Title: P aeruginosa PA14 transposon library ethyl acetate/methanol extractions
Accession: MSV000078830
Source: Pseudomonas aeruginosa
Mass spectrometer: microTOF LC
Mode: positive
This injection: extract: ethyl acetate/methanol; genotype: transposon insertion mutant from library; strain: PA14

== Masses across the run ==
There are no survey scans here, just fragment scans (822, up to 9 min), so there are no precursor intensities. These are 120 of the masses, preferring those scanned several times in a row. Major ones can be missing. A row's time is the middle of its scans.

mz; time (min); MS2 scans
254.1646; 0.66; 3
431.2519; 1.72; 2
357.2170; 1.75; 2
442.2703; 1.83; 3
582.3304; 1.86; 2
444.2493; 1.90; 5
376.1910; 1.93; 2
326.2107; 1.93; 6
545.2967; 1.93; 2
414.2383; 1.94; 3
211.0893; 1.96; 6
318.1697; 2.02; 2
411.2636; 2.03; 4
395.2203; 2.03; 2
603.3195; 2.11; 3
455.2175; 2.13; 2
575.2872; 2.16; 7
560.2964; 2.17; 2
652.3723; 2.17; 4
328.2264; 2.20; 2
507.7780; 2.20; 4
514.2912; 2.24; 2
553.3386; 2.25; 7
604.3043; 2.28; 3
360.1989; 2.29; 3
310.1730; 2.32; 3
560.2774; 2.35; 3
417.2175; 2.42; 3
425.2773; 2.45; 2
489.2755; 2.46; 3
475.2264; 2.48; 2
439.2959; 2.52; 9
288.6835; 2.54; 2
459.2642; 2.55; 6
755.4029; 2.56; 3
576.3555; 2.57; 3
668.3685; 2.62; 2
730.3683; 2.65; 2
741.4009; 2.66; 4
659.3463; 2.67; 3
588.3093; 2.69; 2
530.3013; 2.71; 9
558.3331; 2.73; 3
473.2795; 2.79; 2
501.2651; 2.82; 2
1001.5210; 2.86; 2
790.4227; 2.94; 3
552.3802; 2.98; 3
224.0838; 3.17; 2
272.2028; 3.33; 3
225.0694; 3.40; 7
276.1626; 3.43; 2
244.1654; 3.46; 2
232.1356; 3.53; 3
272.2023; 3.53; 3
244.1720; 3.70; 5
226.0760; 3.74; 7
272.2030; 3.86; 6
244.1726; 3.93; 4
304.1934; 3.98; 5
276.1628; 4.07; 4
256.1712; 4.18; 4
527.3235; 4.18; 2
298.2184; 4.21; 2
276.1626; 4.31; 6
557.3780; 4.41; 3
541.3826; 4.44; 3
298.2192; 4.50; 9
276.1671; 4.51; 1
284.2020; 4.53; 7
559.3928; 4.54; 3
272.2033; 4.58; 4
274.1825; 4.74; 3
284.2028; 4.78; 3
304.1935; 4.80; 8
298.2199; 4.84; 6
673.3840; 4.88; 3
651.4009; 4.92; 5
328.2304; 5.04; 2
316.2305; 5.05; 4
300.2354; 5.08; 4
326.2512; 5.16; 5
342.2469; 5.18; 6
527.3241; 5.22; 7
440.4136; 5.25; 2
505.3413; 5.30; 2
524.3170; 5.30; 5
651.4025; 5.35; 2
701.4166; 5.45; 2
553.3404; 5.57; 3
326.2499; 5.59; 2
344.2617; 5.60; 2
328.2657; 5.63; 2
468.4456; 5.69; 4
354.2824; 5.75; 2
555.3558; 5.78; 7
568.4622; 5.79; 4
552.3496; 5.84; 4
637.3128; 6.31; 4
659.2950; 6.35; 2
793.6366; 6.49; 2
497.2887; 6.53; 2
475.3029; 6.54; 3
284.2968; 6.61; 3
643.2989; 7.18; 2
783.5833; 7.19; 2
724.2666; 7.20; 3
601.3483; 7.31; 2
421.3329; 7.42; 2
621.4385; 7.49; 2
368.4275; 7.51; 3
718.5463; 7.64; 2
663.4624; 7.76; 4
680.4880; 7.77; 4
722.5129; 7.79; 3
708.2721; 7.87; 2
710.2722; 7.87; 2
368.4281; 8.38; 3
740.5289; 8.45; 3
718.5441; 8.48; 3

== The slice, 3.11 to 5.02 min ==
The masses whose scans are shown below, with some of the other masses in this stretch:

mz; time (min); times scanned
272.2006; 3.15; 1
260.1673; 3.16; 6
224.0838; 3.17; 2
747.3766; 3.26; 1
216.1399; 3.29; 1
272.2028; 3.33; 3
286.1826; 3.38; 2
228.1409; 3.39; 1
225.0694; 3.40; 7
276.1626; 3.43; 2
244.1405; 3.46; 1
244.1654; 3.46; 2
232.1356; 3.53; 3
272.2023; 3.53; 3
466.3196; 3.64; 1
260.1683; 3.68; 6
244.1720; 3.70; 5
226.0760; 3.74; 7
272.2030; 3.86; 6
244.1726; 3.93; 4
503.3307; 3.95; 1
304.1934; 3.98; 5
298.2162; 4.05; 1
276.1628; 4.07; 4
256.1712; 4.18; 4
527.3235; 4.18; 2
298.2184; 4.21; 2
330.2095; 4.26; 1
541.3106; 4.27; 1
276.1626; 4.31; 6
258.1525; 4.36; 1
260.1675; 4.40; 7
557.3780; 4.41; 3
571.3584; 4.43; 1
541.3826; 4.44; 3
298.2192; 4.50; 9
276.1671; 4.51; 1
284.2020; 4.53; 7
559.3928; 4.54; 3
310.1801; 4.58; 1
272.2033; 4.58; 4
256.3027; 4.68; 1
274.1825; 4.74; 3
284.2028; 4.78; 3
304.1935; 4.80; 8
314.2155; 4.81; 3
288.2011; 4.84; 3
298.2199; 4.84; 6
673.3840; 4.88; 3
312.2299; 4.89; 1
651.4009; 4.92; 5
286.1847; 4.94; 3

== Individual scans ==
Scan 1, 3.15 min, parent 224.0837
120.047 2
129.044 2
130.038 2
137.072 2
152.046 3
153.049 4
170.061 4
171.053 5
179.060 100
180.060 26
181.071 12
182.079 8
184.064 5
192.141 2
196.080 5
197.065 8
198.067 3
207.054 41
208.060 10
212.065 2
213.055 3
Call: [M+H]+ of C13H9N3O; best candidate, uncertain: phenazine-1-carboxamide, NC(=O)c1cccc2nc3ccccc3nc12. A better scan would help confirm this.
Peak formulas, by exact mass:
m/z 207.054 C13H7N2O+
m/z 179.060 C12H7N2+
m/z 170.061 C11H8NO+
Ranked candidates for C13H9N3O [M+H]+:
phenazine-1-carboxamide, NC(=O)c1cccc2nc3ccccc3nc12 (58%)
other (42%)

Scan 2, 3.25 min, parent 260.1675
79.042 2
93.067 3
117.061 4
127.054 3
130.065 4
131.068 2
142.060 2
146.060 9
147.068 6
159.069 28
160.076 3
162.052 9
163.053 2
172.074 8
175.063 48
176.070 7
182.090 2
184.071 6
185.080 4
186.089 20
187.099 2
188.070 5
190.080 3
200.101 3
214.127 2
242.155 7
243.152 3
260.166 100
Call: Probably not a sample metabolite as such: calcium adduct ion, CaC15H26N+.

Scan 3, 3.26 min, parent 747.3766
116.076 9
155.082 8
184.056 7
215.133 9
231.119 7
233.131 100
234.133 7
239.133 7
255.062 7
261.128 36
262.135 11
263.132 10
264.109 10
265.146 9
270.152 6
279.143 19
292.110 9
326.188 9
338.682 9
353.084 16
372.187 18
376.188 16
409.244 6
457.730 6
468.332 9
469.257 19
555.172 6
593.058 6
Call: Ion C39H51N6O9+, likely [M+H]+ of C39H50N6O9; structure open. A better scan would help confirm this.
Peak formulas, by exact mass:
m/z 262.135 C17H16N3+
m/z 239.133 C7H19N4O5+
m/z 184.056 C3H10N3O6+
m/z 155.082 C7H11N2O2+

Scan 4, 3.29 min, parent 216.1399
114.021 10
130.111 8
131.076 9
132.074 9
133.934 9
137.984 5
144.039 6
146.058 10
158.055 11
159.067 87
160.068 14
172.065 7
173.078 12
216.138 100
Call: Best ion formula, uncertain: C14H18NO+. A better scan would help confirm this.

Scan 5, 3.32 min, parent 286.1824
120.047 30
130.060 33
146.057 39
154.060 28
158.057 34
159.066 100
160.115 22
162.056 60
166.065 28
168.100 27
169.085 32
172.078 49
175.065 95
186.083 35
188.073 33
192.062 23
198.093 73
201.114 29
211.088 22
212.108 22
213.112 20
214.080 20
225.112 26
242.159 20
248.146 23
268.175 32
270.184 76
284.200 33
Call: Best ion formula, uncertain: C18H24NO2+. Some main peaks are unassigned, so the spectrum may be mixed.

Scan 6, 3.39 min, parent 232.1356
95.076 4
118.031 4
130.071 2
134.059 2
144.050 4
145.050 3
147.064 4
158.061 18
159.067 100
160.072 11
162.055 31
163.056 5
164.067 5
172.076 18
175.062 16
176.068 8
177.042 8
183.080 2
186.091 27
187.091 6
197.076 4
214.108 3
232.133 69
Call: [M+H]+ of C14H17NO2; best candidate, uncertain: 1-hydroxy-2-pentylquinolin-4-one, CCCCCc1cc(=O)c2ccccc2n1O. Class: Quinolines and derivatives.
Peak formulas, by exact mass:
m/z 232.133 C14H18NO2+ precursor
m/z 186.091 C12H12NO+
m/z 172.076 C11H10NO+
m/z 162.055 C9H8NO2+
m/z 158.061 C10H8NO+
Ranked candidates for C14H17NO2 [M+H]+:
1-hydroxy-2-pentylquinolin-4-one, CCCCCc1cc(=O)c2ccccc2n1O (57%)
other (43%)

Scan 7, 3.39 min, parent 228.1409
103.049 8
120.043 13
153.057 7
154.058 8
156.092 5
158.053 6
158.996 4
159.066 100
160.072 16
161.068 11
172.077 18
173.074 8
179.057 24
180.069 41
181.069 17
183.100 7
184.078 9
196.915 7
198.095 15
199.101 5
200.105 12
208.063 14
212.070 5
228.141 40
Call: Ion C15H18NO+, likely [M+H]+ of C15H17NO; structure open.
Peak formulas, by exact mass:
m/z 200.105 C13H14NO+
m/z 172.077 C11H10NO+
m/z 120.043 C7H6NO+

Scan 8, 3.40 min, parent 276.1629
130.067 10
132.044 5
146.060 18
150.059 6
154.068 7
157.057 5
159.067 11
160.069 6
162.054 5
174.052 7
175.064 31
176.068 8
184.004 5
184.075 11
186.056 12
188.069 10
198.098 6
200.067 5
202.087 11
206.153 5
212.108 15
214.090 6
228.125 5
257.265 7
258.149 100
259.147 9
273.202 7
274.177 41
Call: Ion C16H22NO3+, likely [M+H]+ of C16H21NO3; structure open. A better scan would help confirm this.
Peak formulas, by exact mass:
m/z 258.149 C16H20NO2+
m/z 212.108 C14H14NO+
m/z 206.153 C13H20NO+
m/z 202.087 C12H12NO2+
m/z 188.069 C11H10NO2+
m/z 162.054 C9H8NO2+
m/z 146.060 C9H8NO+
m/z 132.044 C8H6NO+
m/z 130.067 C9H8N+
Ranked candidates for C16H21NO3 [M+H]+:
CCCC(O)CCCc1nc2ccccc2c(O)c1O (in silico) (9%)
3-hydroxy-2-(7-hydroxyheptyl)-1H-quinolin-4-one, OCCCCCCCc1nc2ccccc2c(O)c1O (in silico) (7%)
other (84%)

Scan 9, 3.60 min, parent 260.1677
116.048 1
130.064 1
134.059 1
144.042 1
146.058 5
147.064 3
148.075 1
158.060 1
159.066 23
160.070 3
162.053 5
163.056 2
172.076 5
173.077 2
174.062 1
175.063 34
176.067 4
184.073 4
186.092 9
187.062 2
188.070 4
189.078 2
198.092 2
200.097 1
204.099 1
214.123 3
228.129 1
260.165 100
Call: Probably not a sample metabolite as such: calcium adduct ion, CaC15H26N+.

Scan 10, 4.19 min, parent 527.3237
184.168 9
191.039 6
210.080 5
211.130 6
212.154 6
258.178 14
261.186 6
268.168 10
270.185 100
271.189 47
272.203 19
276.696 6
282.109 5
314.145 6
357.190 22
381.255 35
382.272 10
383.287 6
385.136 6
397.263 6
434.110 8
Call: [M+Na]+ of C26H48O9; a weak lead is Rha-C10-C10, CCCCCCCC(CC(=O)O)OC(=O)CC(CCCCCCC)OC1OC(C)C(O)C(O)C1O or something close to it. A better scan would help confirm this.
Peak formulas, by exact mass:
m/z 261.186 C17H25O2+
m/z 211.130 C10H20NaO3+

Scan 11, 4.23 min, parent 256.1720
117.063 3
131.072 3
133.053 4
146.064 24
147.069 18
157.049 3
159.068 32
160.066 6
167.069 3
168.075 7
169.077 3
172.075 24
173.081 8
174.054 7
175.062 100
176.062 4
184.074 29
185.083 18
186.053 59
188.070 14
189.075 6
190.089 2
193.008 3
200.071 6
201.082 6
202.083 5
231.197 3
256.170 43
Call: Best ion formula, uncertain: C17H22NO+. Some main peaks are unassigned, so the spectrum may be mixed.

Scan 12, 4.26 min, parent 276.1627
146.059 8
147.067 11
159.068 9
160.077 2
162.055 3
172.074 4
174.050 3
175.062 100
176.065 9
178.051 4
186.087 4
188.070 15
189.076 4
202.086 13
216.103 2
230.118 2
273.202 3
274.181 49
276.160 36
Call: Ion C16H22NO3+, likely [M+H]+ of C16H21NO3; structure open. Class: Quinolines and derivatives. A better scan would help confirm this.
Peak formulas, by exact mass:
m/z 276.160 C16H22NO3+ precursor
m/z 202.086 C12H12NO2+
m/z 188.070 C11H10NO2+
m/z 178.051 C9H8NO3+
m/z 146.059 C9H8NO+
Ranked candidates:
2-heptyl-1,3-dihydroxyquinolin-4-one, CCCCCCCc1c(O)c(=O)c2ccccc2n1O as [M+H]+ (11%)
1-hydroxy-2-(7-hydroxyheptyl)quinolin-1-ium-4-ol, OCCCCCCCc1cc(O)c2ccccc2[n+]1O as [M+H]+ (9%)
3-hydroxy-2-(7-hydroxyheptyl)-1H-quinolin-4-one, OCCCCCCCc1nc2ccccc2c(O)c1O as [M+H]+ (in silico) (9%)
other (71%)

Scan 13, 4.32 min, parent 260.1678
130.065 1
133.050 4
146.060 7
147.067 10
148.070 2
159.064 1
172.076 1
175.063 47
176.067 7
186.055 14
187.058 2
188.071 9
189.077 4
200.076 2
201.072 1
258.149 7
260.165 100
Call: Ion C16H22NO2+, likely [M+H]+ of C16H21NO2; structure open.
Peak formulas, by exact mass:
m/z 260.165 C16H22NO2+ precursor
m/z 188.071 C11H10NO2+
m/z 146.060 C9H8NO+
Ranked candidates for C16H21NO2 [M+H]+:
2-heptyl-3-hydroxy-4(1H)-Quinolone, CCCCCCCc1nc2ccccc2c(O)c1O (38%)
other (62%)

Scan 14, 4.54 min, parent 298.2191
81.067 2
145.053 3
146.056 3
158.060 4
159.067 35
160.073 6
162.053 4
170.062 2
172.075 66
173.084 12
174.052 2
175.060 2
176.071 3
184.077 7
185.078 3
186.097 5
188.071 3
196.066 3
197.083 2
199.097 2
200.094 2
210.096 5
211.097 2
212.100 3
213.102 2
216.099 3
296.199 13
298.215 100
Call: [M+H]+ of C20H27NO; a weak lead is CCCCCCCCC=CCc1cc(=O)c2ccccc2[nH]1 or something close to it. Class: Quinolines and derivatives.
Peak formulas, by exact mass:
m/z 298.215 C20H28NO+ precursor
m/z 184.077 C12H10NO+
m/z 172.075 C11H10NO+
m/z 158.060 C10H8NO+
Ranked candidates for C20H27NO [M+H]+:
CCCCCCCCC=CCc1cc(=O)c2ccccc2[nH]1 (50%)
2-[(E)-dec-1-enyl]-1-methylquinolin-4-one, CCCCCCCCC=Cc1cc(=O)c2ccccc2n1C (6%)
2-octyl-1-prop-1-enylquinolin-4-one, CC=Cn1c(CCCCCCCC)cc(=O)c2ccccc21 (4%)
other (40%)

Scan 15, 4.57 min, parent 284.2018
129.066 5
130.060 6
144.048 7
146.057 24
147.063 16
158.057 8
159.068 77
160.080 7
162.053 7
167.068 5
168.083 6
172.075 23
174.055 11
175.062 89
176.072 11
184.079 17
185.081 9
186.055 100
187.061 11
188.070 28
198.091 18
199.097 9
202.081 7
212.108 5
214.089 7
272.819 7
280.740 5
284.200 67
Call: Probably not a sample metabolite as such: calcium adduct ion, CaC13H30N3O+.

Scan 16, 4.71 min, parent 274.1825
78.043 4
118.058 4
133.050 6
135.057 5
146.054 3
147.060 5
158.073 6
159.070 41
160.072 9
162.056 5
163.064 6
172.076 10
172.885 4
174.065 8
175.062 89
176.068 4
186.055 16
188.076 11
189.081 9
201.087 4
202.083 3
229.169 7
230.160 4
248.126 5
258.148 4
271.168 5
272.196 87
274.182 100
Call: Ion C17H24NO2+, likely [M+H]+ of C17H23NO2; structure open.

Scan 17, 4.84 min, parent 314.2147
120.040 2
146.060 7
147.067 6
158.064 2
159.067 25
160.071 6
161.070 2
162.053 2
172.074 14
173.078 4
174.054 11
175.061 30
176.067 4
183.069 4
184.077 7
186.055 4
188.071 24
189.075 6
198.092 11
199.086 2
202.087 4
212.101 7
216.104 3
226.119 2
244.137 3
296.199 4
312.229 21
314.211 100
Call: Best ion formula, uncertain: C20H28NO2+.
Peak formulas, by exact mass:
m/z 314.211 C20H28NO2+ precursor
m/z 296.199 C20H26NO+
m/z 216.104 C13H14NO2+
m/z 202.087 C12H12NO2+
m/z 198.092 C13H12NO+
m/z 188.071 C11H10NO2+
m/z 186.055 C11H8NO2+
m/z 184.077 C12H10NO+
m/z 174.054 C10H8NO2+
m/z 172.074 C11H10NO+
m/z 162.053 C9H8NO2+
m/z 146.060 C9H8NO+
Ranked candidates for C20H27NO2 [M+H]+:
1-hydroxy-2-[(Z)-undec-4-enyl]quinolin-4-one, CCCCCCC=CCCCc1cc(=O)c2ccccc2n1O (7%)
1-methoxy-3-methyl-2-[(E)-non-2-enyl]quinolin-4-one, CCCCCCC=CCc1c(C)c(=O)c2ccccc2n1OC (5%)
other (88%)

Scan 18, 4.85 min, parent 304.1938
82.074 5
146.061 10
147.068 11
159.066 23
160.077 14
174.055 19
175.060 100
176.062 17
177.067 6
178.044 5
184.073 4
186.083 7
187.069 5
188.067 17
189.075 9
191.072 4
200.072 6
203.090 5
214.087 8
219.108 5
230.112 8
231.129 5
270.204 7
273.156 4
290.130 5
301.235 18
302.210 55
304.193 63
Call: Ion formula C18H26NO3+; adduct and structure open. A better scan would help confirm this. Some main peaks are unassigned, so the spectrum may be mixed.

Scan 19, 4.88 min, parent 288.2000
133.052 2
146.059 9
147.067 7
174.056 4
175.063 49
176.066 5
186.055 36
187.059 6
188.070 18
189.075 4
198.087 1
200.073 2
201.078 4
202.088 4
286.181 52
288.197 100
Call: Probably not a sample metabolite as such: calcium adduct ion, CaC17H30N+.

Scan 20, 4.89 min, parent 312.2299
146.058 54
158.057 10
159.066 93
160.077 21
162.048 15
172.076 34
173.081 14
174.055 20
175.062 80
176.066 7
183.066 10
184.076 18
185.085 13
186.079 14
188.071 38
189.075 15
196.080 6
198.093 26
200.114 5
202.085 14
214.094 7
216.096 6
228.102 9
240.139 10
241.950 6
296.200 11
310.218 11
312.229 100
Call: Best ion formula, uncertain: C21H30NO+. A better scan would help confirm this.

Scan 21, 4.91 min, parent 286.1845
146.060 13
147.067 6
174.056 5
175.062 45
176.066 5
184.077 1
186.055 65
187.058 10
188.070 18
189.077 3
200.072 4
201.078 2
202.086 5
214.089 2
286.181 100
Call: Probably not a sample metabolite as such: calcium adduct ion, CaC15H29NNa+.

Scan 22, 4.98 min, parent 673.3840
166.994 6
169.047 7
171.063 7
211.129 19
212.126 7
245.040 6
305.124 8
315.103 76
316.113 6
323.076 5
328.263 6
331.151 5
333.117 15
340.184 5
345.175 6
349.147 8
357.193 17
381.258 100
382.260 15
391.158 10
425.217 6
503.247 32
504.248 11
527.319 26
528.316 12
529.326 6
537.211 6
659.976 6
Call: [M+Na]+ of C32H58O13; a weak lead is Rha-Rha-C10-C10, CCCCCCCC(CC(=O)O)OC(=O)CC(CCCCCCC)OC1OC(C)C(O)C(O)C1OC1OC(C)C(O)C(O)C1O or something close to it. Class: Fatty Acyls.
Peak formulas, by exact mass:
m/z 527.319 C26H48NaO9+
m/z 425.217 C20H34NaO8+
m/z 381.258 C20H38NaO5+
m/z 357.193 C18H29O7+
m/z 345.175 C13H29O10+
m/z 211.129 C10H20NaO3+
m/z 171.063 C6H12NaO4+
m/z 169.047 C6H10NaO4+
m/z 166.994 C5H4NaO5+

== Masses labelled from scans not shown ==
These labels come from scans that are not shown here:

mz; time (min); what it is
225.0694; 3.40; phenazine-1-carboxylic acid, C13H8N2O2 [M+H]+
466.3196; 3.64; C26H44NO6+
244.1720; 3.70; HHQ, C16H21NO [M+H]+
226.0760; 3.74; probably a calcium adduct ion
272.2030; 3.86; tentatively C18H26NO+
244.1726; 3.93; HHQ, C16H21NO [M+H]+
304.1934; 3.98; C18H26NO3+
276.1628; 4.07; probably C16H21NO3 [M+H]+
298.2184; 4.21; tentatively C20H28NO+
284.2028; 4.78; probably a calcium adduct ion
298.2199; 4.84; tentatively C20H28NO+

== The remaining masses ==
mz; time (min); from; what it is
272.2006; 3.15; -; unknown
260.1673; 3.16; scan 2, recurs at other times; probably a calcium adduct ion (perhaps background, or a peak's tail)
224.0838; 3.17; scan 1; tentatively phenazine-1-carboxamide, C13H9N3O [M+H]+
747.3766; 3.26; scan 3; probably C39H50N6O9 [M+H]+
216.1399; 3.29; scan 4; tentatively C14H18NO+
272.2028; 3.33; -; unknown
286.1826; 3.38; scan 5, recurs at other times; tentatively C18H24NO2+ (the spectrum may be mixed) (perhaps background, or a peak's tail)
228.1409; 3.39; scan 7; probably C15H17NO [M+H]+
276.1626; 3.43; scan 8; probably C16H21NO3 [M+H]+
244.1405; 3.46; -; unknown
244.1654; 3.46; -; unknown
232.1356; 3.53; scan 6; tentatively 1-hydroxy-2-pentylquinolin-4-one, C14H17NO2 [M+H]+
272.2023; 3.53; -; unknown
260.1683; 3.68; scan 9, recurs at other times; probably a calcium adduct ion (perhaps background, or a peak's tail)
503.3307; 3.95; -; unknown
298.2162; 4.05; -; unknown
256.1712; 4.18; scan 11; tentatively C17H22NO+ (the spectrum may be mixed)
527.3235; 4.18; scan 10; tentatively Rha-C10-C10 or an isomer, C26H48O9 [M+Na]+
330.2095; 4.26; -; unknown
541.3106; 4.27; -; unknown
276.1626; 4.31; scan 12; probably C16H21NO3 [M+H]+
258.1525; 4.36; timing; probably [M+H-H2O]+ of the molecule that gives 276.1626 (C16H21NO3)
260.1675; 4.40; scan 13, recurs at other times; probably C16H21NO2 [M+H]+ (perhaps background, or a peak's tail)
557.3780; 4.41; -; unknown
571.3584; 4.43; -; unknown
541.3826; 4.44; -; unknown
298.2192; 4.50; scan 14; tentatively CCCCCCCCC=CCc1cc(=O)c2ccccc2[nH]1 or an isomer, C20H27NO [M+H]+
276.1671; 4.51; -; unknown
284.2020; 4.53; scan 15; probably a calcium adduct ion
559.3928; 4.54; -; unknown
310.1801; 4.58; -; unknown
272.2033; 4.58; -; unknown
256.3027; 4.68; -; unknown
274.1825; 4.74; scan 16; probably C17H23NO2 [M+H]+
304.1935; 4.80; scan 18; probably C18H26NO3+ (the spectrum may be mixed)
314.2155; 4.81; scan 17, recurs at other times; tentatively C20H28NO2+ (perhaps background, or a peak's tail)
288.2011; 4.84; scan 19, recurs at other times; probably a calcium adduct ion (perhaps background, or a peak's tail)
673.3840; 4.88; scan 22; tentatively Rha-Rha-C10-C10 or an isomer, C32H58O13 [M+Na]+
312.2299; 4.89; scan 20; tentatively C21H30NO+
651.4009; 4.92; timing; probably [M+H]+ of the molecule that gives 673.3840 (tentatively Rha-Rha-C10-C10 or an isomer)
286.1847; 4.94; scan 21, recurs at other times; probably a calcium adduct ion (perhaps background, or a peak's tail)

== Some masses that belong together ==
- At 4.31 min, 2 masses probably come from one molecule, C16H21NO3: 276.1626 [M+H]+ and 258.1525 [M+H-H2O]+.
- At 4.88 min, 2 masses probably come from one molecule, tentatively Rha-Rha-C10-C10 or an isomer (C32H58O13): 673.3840 [M+Na]+ and 651.4009 [M+H]+.